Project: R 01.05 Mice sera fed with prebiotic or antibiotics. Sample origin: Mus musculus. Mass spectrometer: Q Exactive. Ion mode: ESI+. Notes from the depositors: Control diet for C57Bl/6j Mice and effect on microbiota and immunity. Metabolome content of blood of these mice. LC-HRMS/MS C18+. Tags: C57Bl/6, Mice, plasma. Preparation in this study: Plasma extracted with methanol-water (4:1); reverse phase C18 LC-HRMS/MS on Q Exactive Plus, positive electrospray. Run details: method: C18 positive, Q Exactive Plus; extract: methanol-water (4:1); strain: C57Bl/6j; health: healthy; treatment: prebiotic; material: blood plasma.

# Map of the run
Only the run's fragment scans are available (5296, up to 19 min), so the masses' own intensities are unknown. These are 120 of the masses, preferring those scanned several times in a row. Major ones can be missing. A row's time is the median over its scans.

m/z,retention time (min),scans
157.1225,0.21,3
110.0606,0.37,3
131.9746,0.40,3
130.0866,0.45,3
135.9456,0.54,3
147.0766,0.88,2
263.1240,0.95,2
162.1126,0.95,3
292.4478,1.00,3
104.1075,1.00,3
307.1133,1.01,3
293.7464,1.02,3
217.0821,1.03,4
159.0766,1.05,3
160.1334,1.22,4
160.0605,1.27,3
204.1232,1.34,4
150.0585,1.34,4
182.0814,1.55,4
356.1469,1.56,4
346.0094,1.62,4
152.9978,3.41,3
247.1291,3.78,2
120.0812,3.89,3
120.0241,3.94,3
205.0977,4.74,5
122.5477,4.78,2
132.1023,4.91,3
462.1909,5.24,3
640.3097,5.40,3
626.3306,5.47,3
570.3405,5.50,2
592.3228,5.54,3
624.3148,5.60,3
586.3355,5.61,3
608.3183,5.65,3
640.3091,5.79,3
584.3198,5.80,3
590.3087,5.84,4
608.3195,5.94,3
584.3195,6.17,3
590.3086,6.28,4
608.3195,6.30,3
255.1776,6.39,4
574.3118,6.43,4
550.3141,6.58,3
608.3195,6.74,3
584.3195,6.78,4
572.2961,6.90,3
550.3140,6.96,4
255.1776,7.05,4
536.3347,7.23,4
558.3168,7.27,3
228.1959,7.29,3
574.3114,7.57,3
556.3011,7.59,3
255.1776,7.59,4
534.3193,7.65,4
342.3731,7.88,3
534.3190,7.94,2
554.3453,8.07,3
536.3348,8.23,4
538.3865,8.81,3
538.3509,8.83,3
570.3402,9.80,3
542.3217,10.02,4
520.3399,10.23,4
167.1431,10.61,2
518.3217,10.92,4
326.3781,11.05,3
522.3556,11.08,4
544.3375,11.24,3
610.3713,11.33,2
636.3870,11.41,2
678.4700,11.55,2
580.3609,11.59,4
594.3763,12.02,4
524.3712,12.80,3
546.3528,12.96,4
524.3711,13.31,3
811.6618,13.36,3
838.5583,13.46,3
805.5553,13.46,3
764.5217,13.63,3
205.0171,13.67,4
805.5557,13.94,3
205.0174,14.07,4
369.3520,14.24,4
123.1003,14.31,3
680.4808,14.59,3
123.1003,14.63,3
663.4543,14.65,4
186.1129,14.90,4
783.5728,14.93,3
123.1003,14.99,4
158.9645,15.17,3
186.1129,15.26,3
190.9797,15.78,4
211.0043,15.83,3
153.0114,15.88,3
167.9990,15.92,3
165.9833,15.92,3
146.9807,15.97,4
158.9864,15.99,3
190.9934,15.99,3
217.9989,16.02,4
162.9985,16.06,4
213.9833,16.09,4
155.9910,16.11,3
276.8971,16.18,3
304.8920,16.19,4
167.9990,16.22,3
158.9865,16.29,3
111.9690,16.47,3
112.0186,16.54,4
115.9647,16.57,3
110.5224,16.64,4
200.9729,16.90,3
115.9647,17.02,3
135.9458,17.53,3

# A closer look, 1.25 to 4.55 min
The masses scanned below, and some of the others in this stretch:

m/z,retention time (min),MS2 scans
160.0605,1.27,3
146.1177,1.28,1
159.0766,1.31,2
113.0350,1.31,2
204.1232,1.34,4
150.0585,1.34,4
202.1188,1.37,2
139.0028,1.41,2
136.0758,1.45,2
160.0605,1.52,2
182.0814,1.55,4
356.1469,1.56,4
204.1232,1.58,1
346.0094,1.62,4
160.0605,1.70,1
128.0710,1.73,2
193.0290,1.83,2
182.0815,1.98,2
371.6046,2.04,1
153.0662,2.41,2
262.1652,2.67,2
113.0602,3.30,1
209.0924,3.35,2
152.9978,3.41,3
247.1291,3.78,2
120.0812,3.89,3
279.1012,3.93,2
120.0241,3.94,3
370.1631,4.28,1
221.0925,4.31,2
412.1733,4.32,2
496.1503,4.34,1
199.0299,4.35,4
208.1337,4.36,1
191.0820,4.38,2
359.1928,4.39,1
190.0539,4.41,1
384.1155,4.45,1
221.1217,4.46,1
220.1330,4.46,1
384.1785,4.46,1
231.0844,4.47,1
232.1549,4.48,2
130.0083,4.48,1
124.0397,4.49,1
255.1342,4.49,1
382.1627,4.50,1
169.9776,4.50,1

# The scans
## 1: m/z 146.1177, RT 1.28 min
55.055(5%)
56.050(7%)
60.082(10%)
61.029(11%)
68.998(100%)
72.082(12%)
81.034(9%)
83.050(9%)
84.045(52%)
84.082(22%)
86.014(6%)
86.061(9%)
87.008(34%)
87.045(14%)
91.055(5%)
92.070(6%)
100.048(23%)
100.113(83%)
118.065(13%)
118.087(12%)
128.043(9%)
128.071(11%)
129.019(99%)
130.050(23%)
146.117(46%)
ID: Composition C7H16NO2+; not identified further.

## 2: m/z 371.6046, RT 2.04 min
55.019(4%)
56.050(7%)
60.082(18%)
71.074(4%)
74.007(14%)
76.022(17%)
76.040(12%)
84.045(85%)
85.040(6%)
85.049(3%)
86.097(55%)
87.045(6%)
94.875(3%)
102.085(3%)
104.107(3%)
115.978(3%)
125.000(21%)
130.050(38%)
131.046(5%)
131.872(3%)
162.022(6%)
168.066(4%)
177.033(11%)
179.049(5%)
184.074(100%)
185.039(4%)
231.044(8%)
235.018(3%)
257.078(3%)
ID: By mass alone: 130.050 C5H8NO3+, 87.045 C4H7O2+, 86.097 C5H12N+, 85.040 C3H5N2O+, 84.045 C4H6NO+, 76.040 C2H6NO2+, 60.082 C3H10N+, 56.050 C3H6N+. Commonly read as 84.045 (glutamate or glutamine fragment), though other structures fit.

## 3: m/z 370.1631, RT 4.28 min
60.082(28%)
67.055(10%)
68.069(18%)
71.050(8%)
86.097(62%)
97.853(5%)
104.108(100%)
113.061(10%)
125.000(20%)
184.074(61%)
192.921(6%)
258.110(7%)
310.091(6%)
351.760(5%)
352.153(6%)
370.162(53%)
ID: Ranked ion formulas (unconfirmed): C14H29NO8P+, score 0.48; C19H25NNaO5+, score 0.28. By mass alone: 113.061 C6H9O2+, 104.108 C5H14NO+, 86.097 C5H12N+, 71.050 C4H7O+, 67.055 C5H7+, 60.082 C3H10N+. Commonly read as 104.108 (choline), though other structures fit.

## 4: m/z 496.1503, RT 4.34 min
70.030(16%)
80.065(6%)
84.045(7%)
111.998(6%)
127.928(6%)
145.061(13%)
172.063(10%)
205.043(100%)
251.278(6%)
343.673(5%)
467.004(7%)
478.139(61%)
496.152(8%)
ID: By mass alone: 145.061 C5H9N2O3+, 84.045 C4H6NO+, 70.030 C3H4NO+.

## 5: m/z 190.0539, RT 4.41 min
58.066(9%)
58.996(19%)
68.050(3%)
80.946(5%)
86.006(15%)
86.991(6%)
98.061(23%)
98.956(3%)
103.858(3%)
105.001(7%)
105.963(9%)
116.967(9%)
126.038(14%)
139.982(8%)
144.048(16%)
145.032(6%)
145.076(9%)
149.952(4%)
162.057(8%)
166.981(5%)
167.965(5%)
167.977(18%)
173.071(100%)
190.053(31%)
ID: Best ion formula, uncertain: C7H12NO3S+. The call may need more than this one scan. Some main peaks are unassigned, so the spectrum may be mixed.

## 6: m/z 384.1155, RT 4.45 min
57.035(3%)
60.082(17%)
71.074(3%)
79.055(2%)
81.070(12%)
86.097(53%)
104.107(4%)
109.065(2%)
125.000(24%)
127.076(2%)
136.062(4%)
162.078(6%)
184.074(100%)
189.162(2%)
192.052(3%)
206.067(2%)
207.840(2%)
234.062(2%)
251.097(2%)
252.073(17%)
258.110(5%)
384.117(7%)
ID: By mass alone: 86.097 C5H12N+, 81.070 C6H9+, 60.082 C3H10N+.

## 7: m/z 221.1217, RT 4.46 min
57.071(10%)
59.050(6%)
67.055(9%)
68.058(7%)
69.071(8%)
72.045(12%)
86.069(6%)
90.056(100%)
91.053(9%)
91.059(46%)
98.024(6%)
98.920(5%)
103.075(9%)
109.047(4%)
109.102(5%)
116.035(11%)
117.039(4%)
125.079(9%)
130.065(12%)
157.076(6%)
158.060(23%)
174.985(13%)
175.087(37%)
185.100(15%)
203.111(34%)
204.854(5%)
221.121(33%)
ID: Composition C9H18NO5+; not identified further. The selected precursor is its M+1 isotope peak.

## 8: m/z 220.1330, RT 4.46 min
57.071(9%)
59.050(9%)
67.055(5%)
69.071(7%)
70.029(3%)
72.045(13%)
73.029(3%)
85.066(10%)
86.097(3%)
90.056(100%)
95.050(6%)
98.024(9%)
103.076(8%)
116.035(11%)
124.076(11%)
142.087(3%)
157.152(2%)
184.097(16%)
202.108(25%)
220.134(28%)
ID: Best ion formula, uncertain: C13H18NO2+. The call may need more than this one scan. Confidence 0.55.
Peak formulas, by exact mass: 220.134 = precursor; 124.076 = C7H10NO+ (C6H8O lost); 103.076 = C5H11O2+; 98.024 = C4H4NO2+; 95.050 = C6H7O+; 90.056 = C3H8NO2+; 85.066 = C5H9O+; 72.045 = C3H6NO+; 69.071 = C5H9+; 67.055 = C5H7+; 59.050 = C3H7O+; 57.071 = C4H9+

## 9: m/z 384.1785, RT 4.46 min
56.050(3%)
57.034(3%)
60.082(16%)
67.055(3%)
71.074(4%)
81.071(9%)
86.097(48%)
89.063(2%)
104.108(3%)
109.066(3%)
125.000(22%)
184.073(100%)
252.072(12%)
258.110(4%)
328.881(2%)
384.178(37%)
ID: A weak lead: LPC 7:1;O, C15H30NO8P, [M+H]+. Confidence 0.82.
Peak formulas, by exact mass: 384.178 = precursor; 184.073 = C5H15NO4P+; 125.000 = C2H6O4P+; 86.097 = C5H12N+; 81.071 = C6H9+; 60.082 = C3H10N+

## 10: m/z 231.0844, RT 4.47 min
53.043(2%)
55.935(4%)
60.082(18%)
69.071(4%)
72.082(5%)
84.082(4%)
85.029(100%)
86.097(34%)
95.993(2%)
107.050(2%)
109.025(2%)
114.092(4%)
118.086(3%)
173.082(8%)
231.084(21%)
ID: By mass alone: 60.082 C3H10N+.

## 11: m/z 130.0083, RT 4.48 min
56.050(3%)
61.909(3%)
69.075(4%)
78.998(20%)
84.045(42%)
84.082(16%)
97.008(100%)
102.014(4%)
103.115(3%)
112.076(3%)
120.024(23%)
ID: Probably not a sample metabolite as such: aluminium adduct ion, AlC3H5NO3+. Confidence 0.52.

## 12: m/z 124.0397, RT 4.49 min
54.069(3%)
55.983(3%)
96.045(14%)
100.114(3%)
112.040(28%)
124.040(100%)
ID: Composition C6H6NO2+; not identified further. A better scan would help confirm this. Confidence 0.95.
Peak formulas, by exact mass: 124.040 = precursor; 96.045 = C5H6NO+ (CO lost)

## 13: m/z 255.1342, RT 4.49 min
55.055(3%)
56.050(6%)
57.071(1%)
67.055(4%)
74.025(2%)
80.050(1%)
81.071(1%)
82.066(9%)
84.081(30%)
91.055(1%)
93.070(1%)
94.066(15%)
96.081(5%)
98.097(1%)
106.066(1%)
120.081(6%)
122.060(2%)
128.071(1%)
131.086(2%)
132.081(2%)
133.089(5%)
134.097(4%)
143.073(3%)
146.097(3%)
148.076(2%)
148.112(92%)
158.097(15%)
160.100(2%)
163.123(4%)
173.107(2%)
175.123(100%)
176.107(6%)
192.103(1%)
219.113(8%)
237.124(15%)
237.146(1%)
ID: [M+H]+ of C12H18N2O4, probably pyrraline, NC(CCCCn1c(C=O)ccc1CO)C(=O)O. Confidence 0.70. Likely class: Carboxylic acids and derivatives.
Structure candidates for C12H18N2O4 [M+H]+, most likely first: pyrraline, NC(CCCCn1c(C=O)ccc1CO)C(=O)O 0.70; NC(CCCCc1cc(CO)[nH]c1C=O)C(=O)O 0.04; not listed 0.26
Peak formulas, by exact mass: 237.124 = C12H17N2O3+ (H2O lost); 219.113 = C12H15N2O2+ (2 H2O lost); 176.107 = C11H14NO+ (CH5NO3 lost); 175.123 = C11H15N2+ (CH4O4 lost); 158.097 = C11H12N+; 148.112 = C10H14N+; 120.081 = C8H10N+; 96.081 = C6H10N+; 94.066 = C6H8N+; 84.081 = C5H10N+; 82.066 = C5H8N+; 67.055 = C5H7+; 56.050 = C3H6N+

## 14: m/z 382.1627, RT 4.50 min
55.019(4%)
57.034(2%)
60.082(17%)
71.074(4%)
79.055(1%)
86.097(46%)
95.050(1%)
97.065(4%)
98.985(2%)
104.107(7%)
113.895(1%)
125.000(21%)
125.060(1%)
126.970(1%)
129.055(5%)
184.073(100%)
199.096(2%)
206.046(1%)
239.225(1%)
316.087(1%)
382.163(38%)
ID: Best ion formula, uncertain: C15H29NO8P+. Confidence 0.75.
Peak formulas, by exact mass: 382.163 = precursor; 184.073 = C5H15NO4P+; 129.055 = C6H9O3+; 125.000 = C2H6O4P+; 104.107 = C5H14NO+; 97.065 = C6H9O+; 86.097 = C5H12N+; 60.082 = C3H10N+

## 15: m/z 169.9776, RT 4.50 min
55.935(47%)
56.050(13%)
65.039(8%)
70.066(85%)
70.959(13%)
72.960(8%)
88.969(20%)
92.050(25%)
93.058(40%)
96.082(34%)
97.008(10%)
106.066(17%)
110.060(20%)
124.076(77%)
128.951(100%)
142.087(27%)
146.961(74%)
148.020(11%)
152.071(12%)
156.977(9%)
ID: Probably not a sample metabolite as such: iron adduct ion, FeC4H6N2O2+. Confidence 0.83.

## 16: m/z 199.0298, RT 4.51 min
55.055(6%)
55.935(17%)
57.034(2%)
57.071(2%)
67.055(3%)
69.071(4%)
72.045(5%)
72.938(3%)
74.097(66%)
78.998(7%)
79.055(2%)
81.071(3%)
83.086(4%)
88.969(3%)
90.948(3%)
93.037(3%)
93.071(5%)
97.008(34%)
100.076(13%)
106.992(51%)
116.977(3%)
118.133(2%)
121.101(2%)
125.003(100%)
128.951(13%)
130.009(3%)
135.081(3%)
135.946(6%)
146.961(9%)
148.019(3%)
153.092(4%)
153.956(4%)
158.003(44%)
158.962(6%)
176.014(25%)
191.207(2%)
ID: By mass alone: 55.055 C4H7+.

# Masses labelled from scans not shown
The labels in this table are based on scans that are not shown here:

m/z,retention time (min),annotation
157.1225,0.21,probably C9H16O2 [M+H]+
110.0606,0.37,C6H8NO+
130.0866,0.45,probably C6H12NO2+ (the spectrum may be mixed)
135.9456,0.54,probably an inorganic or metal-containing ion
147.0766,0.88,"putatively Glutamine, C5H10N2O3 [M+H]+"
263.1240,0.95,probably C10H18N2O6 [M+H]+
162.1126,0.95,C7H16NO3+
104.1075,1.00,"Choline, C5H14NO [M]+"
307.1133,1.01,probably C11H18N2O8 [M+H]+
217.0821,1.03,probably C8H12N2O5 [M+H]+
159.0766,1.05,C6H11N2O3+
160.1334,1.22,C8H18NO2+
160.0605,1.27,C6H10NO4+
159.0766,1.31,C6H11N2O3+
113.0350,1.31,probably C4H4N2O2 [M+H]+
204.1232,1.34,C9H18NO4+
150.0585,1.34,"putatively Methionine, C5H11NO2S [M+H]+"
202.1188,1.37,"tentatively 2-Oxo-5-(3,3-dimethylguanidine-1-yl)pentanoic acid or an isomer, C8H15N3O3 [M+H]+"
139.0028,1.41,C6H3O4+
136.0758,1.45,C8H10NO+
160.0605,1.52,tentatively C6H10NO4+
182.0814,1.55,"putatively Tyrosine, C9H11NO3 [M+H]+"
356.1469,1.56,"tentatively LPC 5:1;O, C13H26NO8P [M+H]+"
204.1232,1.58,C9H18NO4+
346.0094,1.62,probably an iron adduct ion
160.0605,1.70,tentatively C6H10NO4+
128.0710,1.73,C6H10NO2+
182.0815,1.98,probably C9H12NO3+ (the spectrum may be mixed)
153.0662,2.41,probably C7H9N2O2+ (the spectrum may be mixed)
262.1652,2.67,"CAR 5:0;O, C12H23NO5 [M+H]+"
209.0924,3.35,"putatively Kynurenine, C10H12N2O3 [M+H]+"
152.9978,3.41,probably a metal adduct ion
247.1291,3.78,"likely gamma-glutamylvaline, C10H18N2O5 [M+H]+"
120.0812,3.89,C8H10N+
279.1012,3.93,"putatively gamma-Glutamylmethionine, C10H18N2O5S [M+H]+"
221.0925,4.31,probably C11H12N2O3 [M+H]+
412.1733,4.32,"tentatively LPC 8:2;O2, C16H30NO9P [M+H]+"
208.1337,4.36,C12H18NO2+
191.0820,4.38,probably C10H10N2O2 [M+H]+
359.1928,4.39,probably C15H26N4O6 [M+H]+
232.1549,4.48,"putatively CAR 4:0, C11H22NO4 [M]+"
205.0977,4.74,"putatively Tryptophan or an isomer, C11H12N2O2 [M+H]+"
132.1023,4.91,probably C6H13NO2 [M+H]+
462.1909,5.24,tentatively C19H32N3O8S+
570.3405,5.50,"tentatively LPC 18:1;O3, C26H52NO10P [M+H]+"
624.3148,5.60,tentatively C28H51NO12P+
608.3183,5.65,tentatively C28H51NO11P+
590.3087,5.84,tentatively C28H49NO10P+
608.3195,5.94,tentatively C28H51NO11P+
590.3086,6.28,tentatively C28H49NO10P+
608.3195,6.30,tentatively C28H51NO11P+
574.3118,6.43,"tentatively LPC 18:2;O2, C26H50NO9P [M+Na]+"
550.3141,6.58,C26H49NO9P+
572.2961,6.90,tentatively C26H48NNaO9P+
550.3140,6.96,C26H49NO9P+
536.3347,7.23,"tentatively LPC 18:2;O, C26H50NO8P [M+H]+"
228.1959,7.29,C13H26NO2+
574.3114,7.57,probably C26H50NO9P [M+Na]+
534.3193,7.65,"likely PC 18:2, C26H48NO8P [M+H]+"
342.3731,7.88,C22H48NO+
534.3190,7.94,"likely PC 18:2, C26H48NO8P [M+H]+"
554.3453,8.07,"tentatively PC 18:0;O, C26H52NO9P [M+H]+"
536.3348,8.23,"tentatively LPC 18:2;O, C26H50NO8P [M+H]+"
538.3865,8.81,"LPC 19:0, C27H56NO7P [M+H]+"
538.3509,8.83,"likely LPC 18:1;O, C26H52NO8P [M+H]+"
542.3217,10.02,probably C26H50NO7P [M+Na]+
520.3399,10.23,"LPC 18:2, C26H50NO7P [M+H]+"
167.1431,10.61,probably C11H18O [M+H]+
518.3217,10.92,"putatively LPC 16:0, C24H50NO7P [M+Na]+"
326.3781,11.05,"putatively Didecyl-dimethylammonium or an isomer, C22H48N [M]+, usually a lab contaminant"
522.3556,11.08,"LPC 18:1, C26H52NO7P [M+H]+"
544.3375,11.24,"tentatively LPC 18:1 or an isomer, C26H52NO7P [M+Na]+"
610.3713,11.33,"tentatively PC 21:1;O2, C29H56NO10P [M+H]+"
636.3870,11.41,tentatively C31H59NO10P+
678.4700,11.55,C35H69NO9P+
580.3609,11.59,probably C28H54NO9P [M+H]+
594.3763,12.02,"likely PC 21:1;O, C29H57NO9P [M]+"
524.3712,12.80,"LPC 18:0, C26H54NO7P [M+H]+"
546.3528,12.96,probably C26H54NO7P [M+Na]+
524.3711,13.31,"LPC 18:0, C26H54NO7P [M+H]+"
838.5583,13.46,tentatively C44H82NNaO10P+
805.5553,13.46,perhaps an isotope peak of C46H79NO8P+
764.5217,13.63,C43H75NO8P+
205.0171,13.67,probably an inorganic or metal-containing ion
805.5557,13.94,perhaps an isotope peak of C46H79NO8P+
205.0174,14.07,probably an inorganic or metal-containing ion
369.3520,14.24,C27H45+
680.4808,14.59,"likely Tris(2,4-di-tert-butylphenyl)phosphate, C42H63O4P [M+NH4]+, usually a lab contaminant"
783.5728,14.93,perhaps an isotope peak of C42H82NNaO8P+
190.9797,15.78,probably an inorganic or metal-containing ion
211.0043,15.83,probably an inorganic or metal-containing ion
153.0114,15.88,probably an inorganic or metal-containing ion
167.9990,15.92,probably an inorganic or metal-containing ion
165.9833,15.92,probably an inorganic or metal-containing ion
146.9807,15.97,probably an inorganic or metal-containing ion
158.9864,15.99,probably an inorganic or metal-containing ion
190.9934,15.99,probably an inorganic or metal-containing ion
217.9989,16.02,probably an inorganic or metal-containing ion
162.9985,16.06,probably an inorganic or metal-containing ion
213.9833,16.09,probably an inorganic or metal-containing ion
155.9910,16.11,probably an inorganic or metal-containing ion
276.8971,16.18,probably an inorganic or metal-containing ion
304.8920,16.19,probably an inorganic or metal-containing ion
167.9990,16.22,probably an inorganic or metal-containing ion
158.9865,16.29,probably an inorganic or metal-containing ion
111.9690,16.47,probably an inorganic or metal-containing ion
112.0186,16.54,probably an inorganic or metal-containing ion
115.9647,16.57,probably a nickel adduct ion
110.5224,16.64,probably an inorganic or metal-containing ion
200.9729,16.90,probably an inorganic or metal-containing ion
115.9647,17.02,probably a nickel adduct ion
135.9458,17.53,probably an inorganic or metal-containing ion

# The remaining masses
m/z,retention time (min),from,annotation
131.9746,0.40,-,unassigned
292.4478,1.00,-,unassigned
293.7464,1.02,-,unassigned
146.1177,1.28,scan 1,probably C7H16NO2+
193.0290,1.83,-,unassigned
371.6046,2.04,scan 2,unassigned
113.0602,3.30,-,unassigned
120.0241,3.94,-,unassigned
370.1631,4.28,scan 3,unassigned
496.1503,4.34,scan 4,unassigned
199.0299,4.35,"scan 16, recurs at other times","unassigned (perhaps background, or a peak's tail)"
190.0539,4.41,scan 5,tentatively C7H12NO3S+ (the spectrum may be mixed)
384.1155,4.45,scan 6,unassigned
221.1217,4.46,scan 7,perhaps an isotope peak of C9H18NO5+
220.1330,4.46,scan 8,tentatively C13H18NO2+
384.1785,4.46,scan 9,"tentatively LPC 7:1;O, C15H30NO8P [M+H]+"
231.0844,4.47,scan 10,unassigned
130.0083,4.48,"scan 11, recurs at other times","probably an aluminium adduct ion (perhaps background, or a peak's tail)"
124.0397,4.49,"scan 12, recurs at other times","probably C6H6NO2+ (perhaps background, or a peak's tail)"
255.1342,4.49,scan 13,"likely pyrraline, C12H18N2O4 [M+H]+"
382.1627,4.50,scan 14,tentatively C15H29NO8P+
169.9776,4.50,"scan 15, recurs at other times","probably an iron adduct ion (perhaps background, or a peak's tail)"
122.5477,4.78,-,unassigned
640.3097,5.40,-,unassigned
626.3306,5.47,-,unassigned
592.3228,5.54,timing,probably [M+Na]+ of the molecule that gives 570.3405 (tentatively LPC 18:1;O3)
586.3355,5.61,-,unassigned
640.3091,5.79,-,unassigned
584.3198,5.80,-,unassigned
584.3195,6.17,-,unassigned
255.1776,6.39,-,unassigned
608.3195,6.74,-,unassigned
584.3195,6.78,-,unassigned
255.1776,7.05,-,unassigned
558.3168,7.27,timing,probably [M+Na]+ of the molecule that gives 536.3347 (tentatively LPC 18:2;O)
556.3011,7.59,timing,probably [M+Na]+ of the molecule that gives 534.3193 (likely PC 18:2)
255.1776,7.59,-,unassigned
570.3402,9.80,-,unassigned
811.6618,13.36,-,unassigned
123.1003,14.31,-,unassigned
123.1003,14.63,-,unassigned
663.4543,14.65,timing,"probably [M+H]+ of the molecule that gives 680.4808 (likely Tris(2,4-di-tert-butylphenyl)phosphate), usually a lab contaminant"
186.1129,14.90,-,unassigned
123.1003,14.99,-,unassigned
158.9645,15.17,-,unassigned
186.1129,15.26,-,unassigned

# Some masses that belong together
- At 5.50 min, 2 masses probably come from one molecule, tentatively LPC 18:1;O3 (C26H52NO10P): 570.3405 [M+H]+ and 592.3228 [M+Na]+.
- At 7.23 min, 2 masses probably come from one molecule, tentatively LPC 18:2;O (C26H50NO8P): 536.3347 [M+H]+ and 558.3168 [M+Na]+.
- At 7.65 min, 2 masses probably come from one molecule, likely PC 18:2 (C26H48NO8P): 534.3193 [M+H]+ and 556.3011 [M+Na]+.
- At 14.59 min, 2 masses probably come from one molecule, likely Tris(2,4-di-tert-butylphenyl)phosphate (C42H63O4P), usually a lab contaminant: 680.4808 [M+NH4]+ and 663.4543 [M+H]+.